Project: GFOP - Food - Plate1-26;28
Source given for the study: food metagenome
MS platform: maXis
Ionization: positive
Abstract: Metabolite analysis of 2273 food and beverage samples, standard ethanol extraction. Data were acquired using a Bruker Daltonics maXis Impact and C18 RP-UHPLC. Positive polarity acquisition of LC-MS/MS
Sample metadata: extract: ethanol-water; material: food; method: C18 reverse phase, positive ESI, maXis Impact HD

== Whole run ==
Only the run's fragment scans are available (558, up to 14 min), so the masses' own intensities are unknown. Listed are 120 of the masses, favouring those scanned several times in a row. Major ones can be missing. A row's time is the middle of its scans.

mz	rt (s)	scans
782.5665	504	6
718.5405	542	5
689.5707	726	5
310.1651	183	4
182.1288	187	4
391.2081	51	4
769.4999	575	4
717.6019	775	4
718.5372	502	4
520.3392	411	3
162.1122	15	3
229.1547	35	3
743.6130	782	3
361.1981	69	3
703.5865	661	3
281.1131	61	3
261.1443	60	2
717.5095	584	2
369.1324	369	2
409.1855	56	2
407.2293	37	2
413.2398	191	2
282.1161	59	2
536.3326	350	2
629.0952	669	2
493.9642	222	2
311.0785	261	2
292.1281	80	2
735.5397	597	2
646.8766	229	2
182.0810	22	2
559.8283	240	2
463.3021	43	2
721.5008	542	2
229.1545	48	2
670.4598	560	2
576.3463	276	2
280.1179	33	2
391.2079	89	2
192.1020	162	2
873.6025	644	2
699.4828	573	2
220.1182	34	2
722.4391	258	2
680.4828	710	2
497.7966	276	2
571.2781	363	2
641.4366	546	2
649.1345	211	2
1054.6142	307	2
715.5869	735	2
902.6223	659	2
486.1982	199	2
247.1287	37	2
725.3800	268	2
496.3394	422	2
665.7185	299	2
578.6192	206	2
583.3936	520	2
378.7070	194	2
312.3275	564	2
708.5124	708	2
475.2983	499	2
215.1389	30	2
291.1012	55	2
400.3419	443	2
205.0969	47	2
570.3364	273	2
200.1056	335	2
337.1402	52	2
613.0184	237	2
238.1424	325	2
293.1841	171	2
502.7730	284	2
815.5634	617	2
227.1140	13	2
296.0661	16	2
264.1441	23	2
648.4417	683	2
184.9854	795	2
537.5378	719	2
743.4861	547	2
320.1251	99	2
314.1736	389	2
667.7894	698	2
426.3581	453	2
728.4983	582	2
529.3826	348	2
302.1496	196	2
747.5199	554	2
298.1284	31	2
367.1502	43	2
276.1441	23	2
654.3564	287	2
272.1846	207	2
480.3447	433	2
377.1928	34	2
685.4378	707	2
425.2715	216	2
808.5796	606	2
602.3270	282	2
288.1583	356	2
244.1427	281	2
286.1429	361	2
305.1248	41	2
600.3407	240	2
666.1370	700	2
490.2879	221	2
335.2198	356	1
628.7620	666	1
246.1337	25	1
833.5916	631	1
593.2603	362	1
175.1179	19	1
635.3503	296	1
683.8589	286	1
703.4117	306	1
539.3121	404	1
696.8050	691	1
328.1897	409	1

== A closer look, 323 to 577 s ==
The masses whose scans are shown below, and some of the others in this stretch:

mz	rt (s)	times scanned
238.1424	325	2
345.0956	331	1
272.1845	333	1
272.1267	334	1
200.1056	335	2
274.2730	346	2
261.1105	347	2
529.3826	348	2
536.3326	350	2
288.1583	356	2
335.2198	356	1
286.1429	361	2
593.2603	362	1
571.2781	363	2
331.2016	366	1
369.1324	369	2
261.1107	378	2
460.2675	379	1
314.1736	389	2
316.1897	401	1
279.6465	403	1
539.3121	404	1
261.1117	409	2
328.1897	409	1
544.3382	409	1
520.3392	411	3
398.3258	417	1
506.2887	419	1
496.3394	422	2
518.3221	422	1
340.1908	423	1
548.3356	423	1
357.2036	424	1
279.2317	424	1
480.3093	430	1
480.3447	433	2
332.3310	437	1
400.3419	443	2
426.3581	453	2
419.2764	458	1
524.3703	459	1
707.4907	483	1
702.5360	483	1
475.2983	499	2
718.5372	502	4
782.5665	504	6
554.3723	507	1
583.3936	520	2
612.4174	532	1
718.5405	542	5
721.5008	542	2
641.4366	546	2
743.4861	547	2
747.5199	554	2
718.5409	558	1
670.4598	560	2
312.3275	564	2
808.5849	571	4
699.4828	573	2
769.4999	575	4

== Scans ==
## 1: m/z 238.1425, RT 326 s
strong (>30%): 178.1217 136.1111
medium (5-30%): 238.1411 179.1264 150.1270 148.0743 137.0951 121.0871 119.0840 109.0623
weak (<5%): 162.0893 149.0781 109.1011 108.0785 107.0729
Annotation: Ion C13H20NO3+, likely [M+H]+ of C13H19NO3; structure open.
Peak assignments: 119.0840: C9H11+; 136.1111: C9H14N+; 137.0951: C9H13O+; 148.0743: C9H10NO+; 150.1270: C10H16N+; 178.1217: C11H16NO+; 238.1411: precursor

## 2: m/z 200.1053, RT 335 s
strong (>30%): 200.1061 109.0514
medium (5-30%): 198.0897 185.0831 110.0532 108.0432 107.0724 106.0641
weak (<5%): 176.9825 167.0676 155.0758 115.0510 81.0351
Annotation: [M+H]+ of C13H13NO; a weak lead is 3-(4-methylanilino)phenol, Cc1ccc(Nc2cccc(O)c2)cc1 or something close to it. Likely class: Benzene and substituted derivatives.
Peak assignments: 106.0641: C7H8N+; 108.0432: C6H6NO+; 200.1061: precursor

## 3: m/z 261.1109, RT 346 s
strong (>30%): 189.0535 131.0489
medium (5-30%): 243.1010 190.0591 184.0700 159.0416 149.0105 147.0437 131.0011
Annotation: Ion C15H17O4+, likely [M+H]+ of C15H16O4; structure open.
Peak assignments: 131.0489: C9H7O+; 147.0437: C9H7O2+; 189.0535: C11H9O3+; 243.1010: C15H15O3+
Ranked candidates: Meranzin, COc1ccc2ccc(=O)oc2c1CC(O)C(C)(C)O as [M+H-H2O]+: 0.13; Isomeranzin, COc1ccc2ccc(=O)oc2c1CC(=O)C(C)C as [M+H]+: 0.09; Meranzin, COc1ccc2ccc(=O)oc2c1CC1OC1(C)C as [M+H]+: 0.08; not listed: 0.70

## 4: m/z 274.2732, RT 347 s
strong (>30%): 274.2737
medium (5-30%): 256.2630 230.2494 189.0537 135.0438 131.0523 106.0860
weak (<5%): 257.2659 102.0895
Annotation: The ion is C16H36NO2+.

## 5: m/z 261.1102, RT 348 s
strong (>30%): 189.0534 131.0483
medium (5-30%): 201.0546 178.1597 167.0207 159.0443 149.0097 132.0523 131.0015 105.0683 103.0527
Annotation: The ion is C15H17O4+.
Peak assignments: 103.0527: C8H7+; 105.0683: C8H9+; 131.0483: C9H7O+; 159.0443: C10H7O2+; 189.0534: C11H9O3+; 201.0546: C12H9O3+

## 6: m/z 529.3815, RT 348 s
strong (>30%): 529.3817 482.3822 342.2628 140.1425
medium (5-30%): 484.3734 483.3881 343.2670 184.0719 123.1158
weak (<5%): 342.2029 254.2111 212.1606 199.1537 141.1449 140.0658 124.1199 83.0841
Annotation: Best ion formula, uncertain: C28H53N2O7+.
Peak assignments: 83.0841: C6H11+; 123.1158: C9H15+; 140.1425: C9H18N+; 342.2628: C19H36NO4+; 529.3817: precursor

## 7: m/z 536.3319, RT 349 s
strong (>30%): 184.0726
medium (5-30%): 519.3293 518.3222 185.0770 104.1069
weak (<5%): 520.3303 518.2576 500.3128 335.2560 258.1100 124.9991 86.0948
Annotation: Ion C26H51NO8P+, likely [M+H]+ of C26H50NO8P; structure open.
Peak assignments: 104.1069: C5H14NO+; 124.9991: C2H6O4P+; 184.0726: C5H15NO4P+; 518.3222: C26H49NO7P+

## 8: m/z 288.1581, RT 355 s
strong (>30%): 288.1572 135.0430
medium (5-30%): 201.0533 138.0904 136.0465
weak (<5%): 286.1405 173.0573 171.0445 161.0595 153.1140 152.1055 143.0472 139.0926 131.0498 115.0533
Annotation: [M+H]+ of Piperanine (C17H21NO3); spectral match. O=C(C=CCCc1ccc2c(c1)OCO2)N1CCCCC1.
Peak assignments: 131.0498: C9H7O+; 135.0430: C8H7O2+ methylenedioxybenzyl or methoxybenzoyl; 138.0904: C8H12NO+ (piece *C=CC(=O)N1CCCCC1); 152.1055: C9H14NO+ (piece *CC=CC(=O)N1CCCCC1); 161.0595: C10H9O2+; 288.1572: precursor

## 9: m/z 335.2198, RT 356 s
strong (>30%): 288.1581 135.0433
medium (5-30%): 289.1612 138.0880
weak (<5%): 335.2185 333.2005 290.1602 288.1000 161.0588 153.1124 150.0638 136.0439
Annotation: The ion is C18H32NaO4+. Another ion of the same compound would help confirm this. Much of the strong signal is not assigned to this ion.

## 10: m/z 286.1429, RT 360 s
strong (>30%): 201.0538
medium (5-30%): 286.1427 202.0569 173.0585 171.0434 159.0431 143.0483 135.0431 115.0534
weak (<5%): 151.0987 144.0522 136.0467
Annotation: Level 2: Piperine | C17H19NO3 | [M+H]+ | O=C(C=CC=Cc1ccc2c(c1)OCO2)N1CCCCC1.
Peak assignments: 115.0534: C9H7+; 135.0431: C8H7O2+; 143.0483: C10H7O+; 159.0431: C10H7O2+; 171.0434: C11H7O2+; 173.0585: C11H9O2+ (piece *C=CC=Cc1ccc2c(c1)OCO2); 201.0538: C12H9O3+ (piece *C(=O)C=CC=Cc1ccc2c(c1)OCO2); 286.1427: precursor

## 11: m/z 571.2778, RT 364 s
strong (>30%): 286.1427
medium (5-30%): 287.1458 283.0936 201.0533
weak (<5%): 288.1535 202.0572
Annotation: Comes out with scan 10, and together they fit one molecule, C17H19NO3, as [M+H]+ there and [2M+H]+ here. The ion is then C34H39N2O6+.
Peak assignments: 201.0533: C12H9O3+; 286.1427: C17H20NO3+

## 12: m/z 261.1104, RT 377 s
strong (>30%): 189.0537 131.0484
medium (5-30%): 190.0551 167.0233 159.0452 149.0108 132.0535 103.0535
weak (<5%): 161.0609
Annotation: Ion C15H17O4+, likely [M+H]+ of C15H16O4; structure open.
Peak assignments: 103.0535: C8H7+; 131.0484: C9H7O+; 189.0537: C11H9O3+
Ranked candidates: Meranzin, COc1ccc2ccc(=O)oc2c1CC(O)C(C)(C)O as [M+H-H2O]+: 0.13; Isomeranzin, COc1ccc2ccc(=O)oc2c1CC(=O)C(C)C as [M+H]+: 0.09; Meranzin, COc1ccc2ccc(=O)oc2c1CC1OC1(C)C as [M+H]+: 0.08; not listed: 0.70

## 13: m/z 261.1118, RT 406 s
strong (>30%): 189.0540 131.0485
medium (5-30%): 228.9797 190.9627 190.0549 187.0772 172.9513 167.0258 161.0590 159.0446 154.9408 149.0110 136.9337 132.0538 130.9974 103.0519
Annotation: Best ion formula, uncertain: C15H17O4+. Another ion of the same compound would help confirm this.
Peak assignments: 131.0485: C9H7O+; 159.0446: C10H7O2+; 161.0590: C10H9O2+; 189.0540: C11H9O3+

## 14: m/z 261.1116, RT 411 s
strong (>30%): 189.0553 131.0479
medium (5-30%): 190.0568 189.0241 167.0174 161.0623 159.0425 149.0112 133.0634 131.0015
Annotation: Ion C15H17O4+, likely [M+H]+ of C15H16O4; structure open.
Peak assignments: 131.0479: C9H7O+; 133.0634: C9H9O+; 159.0425: C10H7O2+; 189.0553: C11H9O3+
Ranked candidates: Meranzin, COc1ccc2ccc(=O)oc2c1CC(O)C(C)(C)O as [M+H-H2O]+: 0.13; Isomeranzin, COc1ccc2ccc(=O)oc2c1CC(=O)C(C)C as [M+H]+: 0.09; Meranzin, COc1ccc2ccc(=O)oc2c1CC1OC1(C)C as [M+H]+: 0.08; not listed: 0.70

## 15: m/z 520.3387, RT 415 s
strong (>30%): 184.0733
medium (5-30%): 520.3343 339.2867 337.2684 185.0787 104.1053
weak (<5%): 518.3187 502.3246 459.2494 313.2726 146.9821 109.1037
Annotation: Ion C26H51NO7P+, likely [M+H]+ of C26H50NO7P; structure open.
Peak assignments: 104.1053: C5H14NO+; 184.0733: C5H15NO4P+; 313.2726: C19H37O3+; 339.2867: C21H39O3+; 502.3246: C26H49NO6P+; 520.3343: precursor

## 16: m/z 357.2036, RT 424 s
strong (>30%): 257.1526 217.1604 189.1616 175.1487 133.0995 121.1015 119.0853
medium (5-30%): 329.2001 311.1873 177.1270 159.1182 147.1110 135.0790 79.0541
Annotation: Ion C20H30NaO4+, likely [M+Na]+ of C20H30O4; structure open.
Peak assignments: 79.0541: C6H7+; 119.0853: C9H11+; 121.1015: C9H13+; 175.1487: C13H19+; 177.1270: C12H17O+
Ranked candidates for C20H30O4 [M+Na]+: Crispanone, CC=C(C)C(=O)OC1C=C(C)CCC2(O)C(C(C)C)CC(=O)C12C: 0.17; Lapidine, CC=C(C)C(=O)OC1CC(C)=CC(=O)C2(C)CCC(O)(C(C)C)C12: 0.09; not listed: 0.74

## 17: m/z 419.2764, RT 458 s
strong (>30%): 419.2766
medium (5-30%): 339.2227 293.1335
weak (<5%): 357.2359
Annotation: The ion is C23H40NaO5+. Another ion of the same compound would help confirm this.

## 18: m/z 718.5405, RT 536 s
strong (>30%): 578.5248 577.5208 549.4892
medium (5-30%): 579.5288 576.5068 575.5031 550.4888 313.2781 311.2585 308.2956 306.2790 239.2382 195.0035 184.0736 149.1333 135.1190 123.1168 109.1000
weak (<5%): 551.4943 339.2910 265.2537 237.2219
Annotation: Best ion formula, uncertain: C39H77NO8P+.
Peak assignments: 109.1000: C8H13+; 123.1168: C9H15+; 149.1333: C11H17+; 195.0035: C5H8O6P+; 237.2219: C16H29O+; 239.2382: C16H31O+; 265.2537: C18H33O+; 306.2790: C20H36NO+; 308.2956: C20H38NO+; 311.2585: C19H35O3+; 575.5031: C37H67O4+; 577.5208: C37H69O4+

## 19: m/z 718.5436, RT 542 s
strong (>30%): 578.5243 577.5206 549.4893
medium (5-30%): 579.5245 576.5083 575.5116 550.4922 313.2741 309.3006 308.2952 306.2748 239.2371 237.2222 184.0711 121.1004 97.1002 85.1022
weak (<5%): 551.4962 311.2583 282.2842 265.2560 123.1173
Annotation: Best ion formula, uncertain: C39H77NO8P+.
Peak assignments: 85.1022: C6H13+; 97.1002: C7H13+; 121.1004: C9H13+; 123.1173: C9H15+; 184.0711: C5H15NO4P+; 237.2222: C16H29O+; 239.2371: C16H31O+; 308.2952: C20H38NO+; 311.2583: C19H35O3+; 313.2741: C19H37O3+; 575.5116: C34H72O4P+; 576.5083: C33H71NO4P+; 577.5206: C37H69O4+

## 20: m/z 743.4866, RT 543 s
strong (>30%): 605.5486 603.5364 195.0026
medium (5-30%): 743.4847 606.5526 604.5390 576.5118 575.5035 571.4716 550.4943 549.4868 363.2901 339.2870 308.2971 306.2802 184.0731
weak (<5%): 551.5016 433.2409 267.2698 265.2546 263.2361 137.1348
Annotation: Best ion formula, uncertain: C38H73NaO10P+.

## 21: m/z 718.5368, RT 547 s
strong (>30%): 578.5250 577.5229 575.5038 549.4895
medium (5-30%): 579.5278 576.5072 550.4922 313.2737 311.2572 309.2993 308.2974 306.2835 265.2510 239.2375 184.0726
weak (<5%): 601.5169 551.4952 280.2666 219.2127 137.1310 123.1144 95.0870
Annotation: Best ion formula, uncertain: C39H77NO8P+. Likely class: Glycerophospholipids.
Peak assignments: 137.1310: C10H17+; 184.0726: C5H15NO4P+; 239.2375: C16H31O+; 265.2510: C18H33O+; 311.2572: C19H35O3+; 313.2737: C19H37O3+; 575.5038: C37H67O4+

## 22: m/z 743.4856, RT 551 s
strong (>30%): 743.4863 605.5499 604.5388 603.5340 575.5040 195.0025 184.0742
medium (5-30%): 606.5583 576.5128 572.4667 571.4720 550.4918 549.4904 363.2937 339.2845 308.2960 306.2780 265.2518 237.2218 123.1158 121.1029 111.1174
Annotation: Small ions: 111.1174 C8H15+. Formula: undetermined. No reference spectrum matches.

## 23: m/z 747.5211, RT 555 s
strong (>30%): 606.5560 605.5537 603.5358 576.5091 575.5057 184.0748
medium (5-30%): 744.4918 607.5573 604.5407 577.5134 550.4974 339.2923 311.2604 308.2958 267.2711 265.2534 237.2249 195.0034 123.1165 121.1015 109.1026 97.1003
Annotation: Small ions: 123.1165 C9H15+, 121.1015 C9H13+, 97.1003 C7H13+. Formula: undetermined. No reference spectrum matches.

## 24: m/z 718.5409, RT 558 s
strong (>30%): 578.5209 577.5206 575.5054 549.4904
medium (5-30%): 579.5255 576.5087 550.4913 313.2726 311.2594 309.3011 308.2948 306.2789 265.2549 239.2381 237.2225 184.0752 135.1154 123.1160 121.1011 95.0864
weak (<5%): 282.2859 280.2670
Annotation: Best ion formula, uncertain: C39H77NO8P+.
Peak assignments: 95.0864: C7H11+; 121.1011: C9H13+; 123.1160: C9H15+; 135.1154: C10H15+; 184.0752: C12H10NO+; 237.2225: C16H29O+; 239.2381: C16H31O+; 306.2789: C20H36NO+; 308.2948: C20H38NO+; 313.2726: C19H37O3+; 575.5054: C37H67O4+; 577.5206: C37H69O4+; 578.5209: C33H73NO4P+

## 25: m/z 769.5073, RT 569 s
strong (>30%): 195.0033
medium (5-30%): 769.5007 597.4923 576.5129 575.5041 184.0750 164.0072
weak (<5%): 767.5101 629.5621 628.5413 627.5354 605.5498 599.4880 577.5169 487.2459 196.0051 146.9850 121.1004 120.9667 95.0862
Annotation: Ion C40H75NaO10P+, likely [M+Na]+ of C40H75O10P; structure open.
Peak assignments: 597.4923: C34H71NaO4P+; 627.5354: C39H72NaO4+; 769.5007: precursor

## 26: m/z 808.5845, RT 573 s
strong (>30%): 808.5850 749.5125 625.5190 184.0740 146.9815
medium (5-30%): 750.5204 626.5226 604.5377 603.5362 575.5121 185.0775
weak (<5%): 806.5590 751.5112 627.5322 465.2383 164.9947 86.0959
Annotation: Best ion formula, uncertain: C44H84NNaO8P+. Another ion of the same compound would help confirm this.
Peak assignments: 146.9815: C2H5NaO4P+; 603.5362: C39H71O4+; 749.5125: C41H75NaO8P+; 808.5850: precursor

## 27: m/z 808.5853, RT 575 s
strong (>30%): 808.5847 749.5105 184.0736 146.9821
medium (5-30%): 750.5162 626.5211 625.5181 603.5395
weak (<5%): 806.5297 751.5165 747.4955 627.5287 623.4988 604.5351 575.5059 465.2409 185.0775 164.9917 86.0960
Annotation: Best ion formula, uncertain: C44H84NNaO8P+. Another ion of the same compound would help confirm this.
Peak assignments: 146.9821: C2H5NaO4P+; 749.5105: C41H75NaO8P+; 808.5847: precursor

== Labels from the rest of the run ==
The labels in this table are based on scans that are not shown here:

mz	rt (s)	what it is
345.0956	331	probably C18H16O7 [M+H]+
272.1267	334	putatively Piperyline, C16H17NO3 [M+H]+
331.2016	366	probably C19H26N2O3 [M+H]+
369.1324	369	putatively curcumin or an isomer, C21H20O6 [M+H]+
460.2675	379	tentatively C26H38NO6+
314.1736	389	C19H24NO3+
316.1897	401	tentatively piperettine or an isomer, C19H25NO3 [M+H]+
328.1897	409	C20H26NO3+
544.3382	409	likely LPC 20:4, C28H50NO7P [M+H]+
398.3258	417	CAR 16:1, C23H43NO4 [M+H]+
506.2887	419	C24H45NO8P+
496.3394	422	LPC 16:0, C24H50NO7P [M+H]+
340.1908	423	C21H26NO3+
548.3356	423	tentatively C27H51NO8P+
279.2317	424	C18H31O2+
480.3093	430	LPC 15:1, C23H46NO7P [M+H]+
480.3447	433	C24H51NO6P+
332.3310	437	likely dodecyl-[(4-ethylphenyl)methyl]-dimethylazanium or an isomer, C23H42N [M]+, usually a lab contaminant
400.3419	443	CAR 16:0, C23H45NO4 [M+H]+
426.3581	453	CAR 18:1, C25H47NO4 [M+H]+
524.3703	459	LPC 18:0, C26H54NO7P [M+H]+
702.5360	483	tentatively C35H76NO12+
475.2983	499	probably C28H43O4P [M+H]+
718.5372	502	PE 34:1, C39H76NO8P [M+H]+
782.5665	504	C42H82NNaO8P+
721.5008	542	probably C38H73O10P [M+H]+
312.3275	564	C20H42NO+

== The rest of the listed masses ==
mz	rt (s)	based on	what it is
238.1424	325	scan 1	probably C13H19NO3 [M+H]+
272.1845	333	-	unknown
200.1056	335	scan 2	tentatively 3-(4-methylanilino)phenol or an isomer, C13H13NO [M+H]+
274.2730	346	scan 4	probably C16H36NO2+
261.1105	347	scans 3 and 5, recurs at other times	probably C15H16O4 [M+H]+ (perhaps background, or a peak's tail)
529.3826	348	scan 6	tentatively C28H53N2O7+
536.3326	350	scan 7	probably C26H50NO8P [M+H]+
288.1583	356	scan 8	putatively Piperanine, C17H21NO3 [M+H]+
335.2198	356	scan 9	probably C18H32NaO4+ (the spectrum may be mixed)
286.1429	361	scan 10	putatively Piperine, C17H19NO3 [M+H]+
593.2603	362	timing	probably [2M+Na]+ of the molecule that gives 286.1429 (putatively Piperine)
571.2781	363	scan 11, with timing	probably [2M+H]+ of the molecule that gives 286.1429 (putatively Piperine)
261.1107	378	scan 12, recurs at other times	probably C15H16O4 [M+H]+ (perhaps background, or a peak's tail)
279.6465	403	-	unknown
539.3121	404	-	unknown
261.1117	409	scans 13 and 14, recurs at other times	probably C15H16O4 [M+H]+ (perhaps background, or a peak's tail)
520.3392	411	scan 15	probably C26H50NO7P [M+H]+
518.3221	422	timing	probably [M+Na]+ of the molecule that gives 496.3394 (LPC 16:0)
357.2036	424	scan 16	probably C20H30O4 [M+Na]+
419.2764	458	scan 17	probably C23H40NaO5+
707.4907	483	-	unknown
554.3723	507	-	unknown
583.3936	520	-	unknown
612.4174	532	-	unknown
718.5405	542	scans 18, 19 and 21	tentatively C39H77NO8P+
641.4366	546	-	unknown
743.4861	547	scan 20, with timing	probably [M+Na]+ of the molecule that gives 721.5008 (C38H73O10P)
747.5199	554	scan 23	unknown
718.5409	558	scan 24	tentatively C39H77NO8P+
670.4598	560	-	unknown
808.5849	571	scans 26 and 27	tentatively C44H84NNaO8P+
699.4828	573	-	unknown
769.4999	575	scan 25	probably C40H75O10P [M+Na]+

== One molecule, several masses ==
- At 361 s, 3 masses probably come from one molecule, putatively Piperine (C17H19NO3): 286.1429 [M+H]+, 571.2781 [2M+H]+ and 593.2603 [2M+Na]+.
- At 422 s, 2 masses probably come from one molecule, LPC 16:0 (C24H50NO7P): 496.3394 [M+H]+ and 518.3221 [M+Na]+.
- At 542 s, 2 masses probably come from one molecule, C38H73O10P: 721.5008 [M+H]+ and 743.4861 [M+Na]+.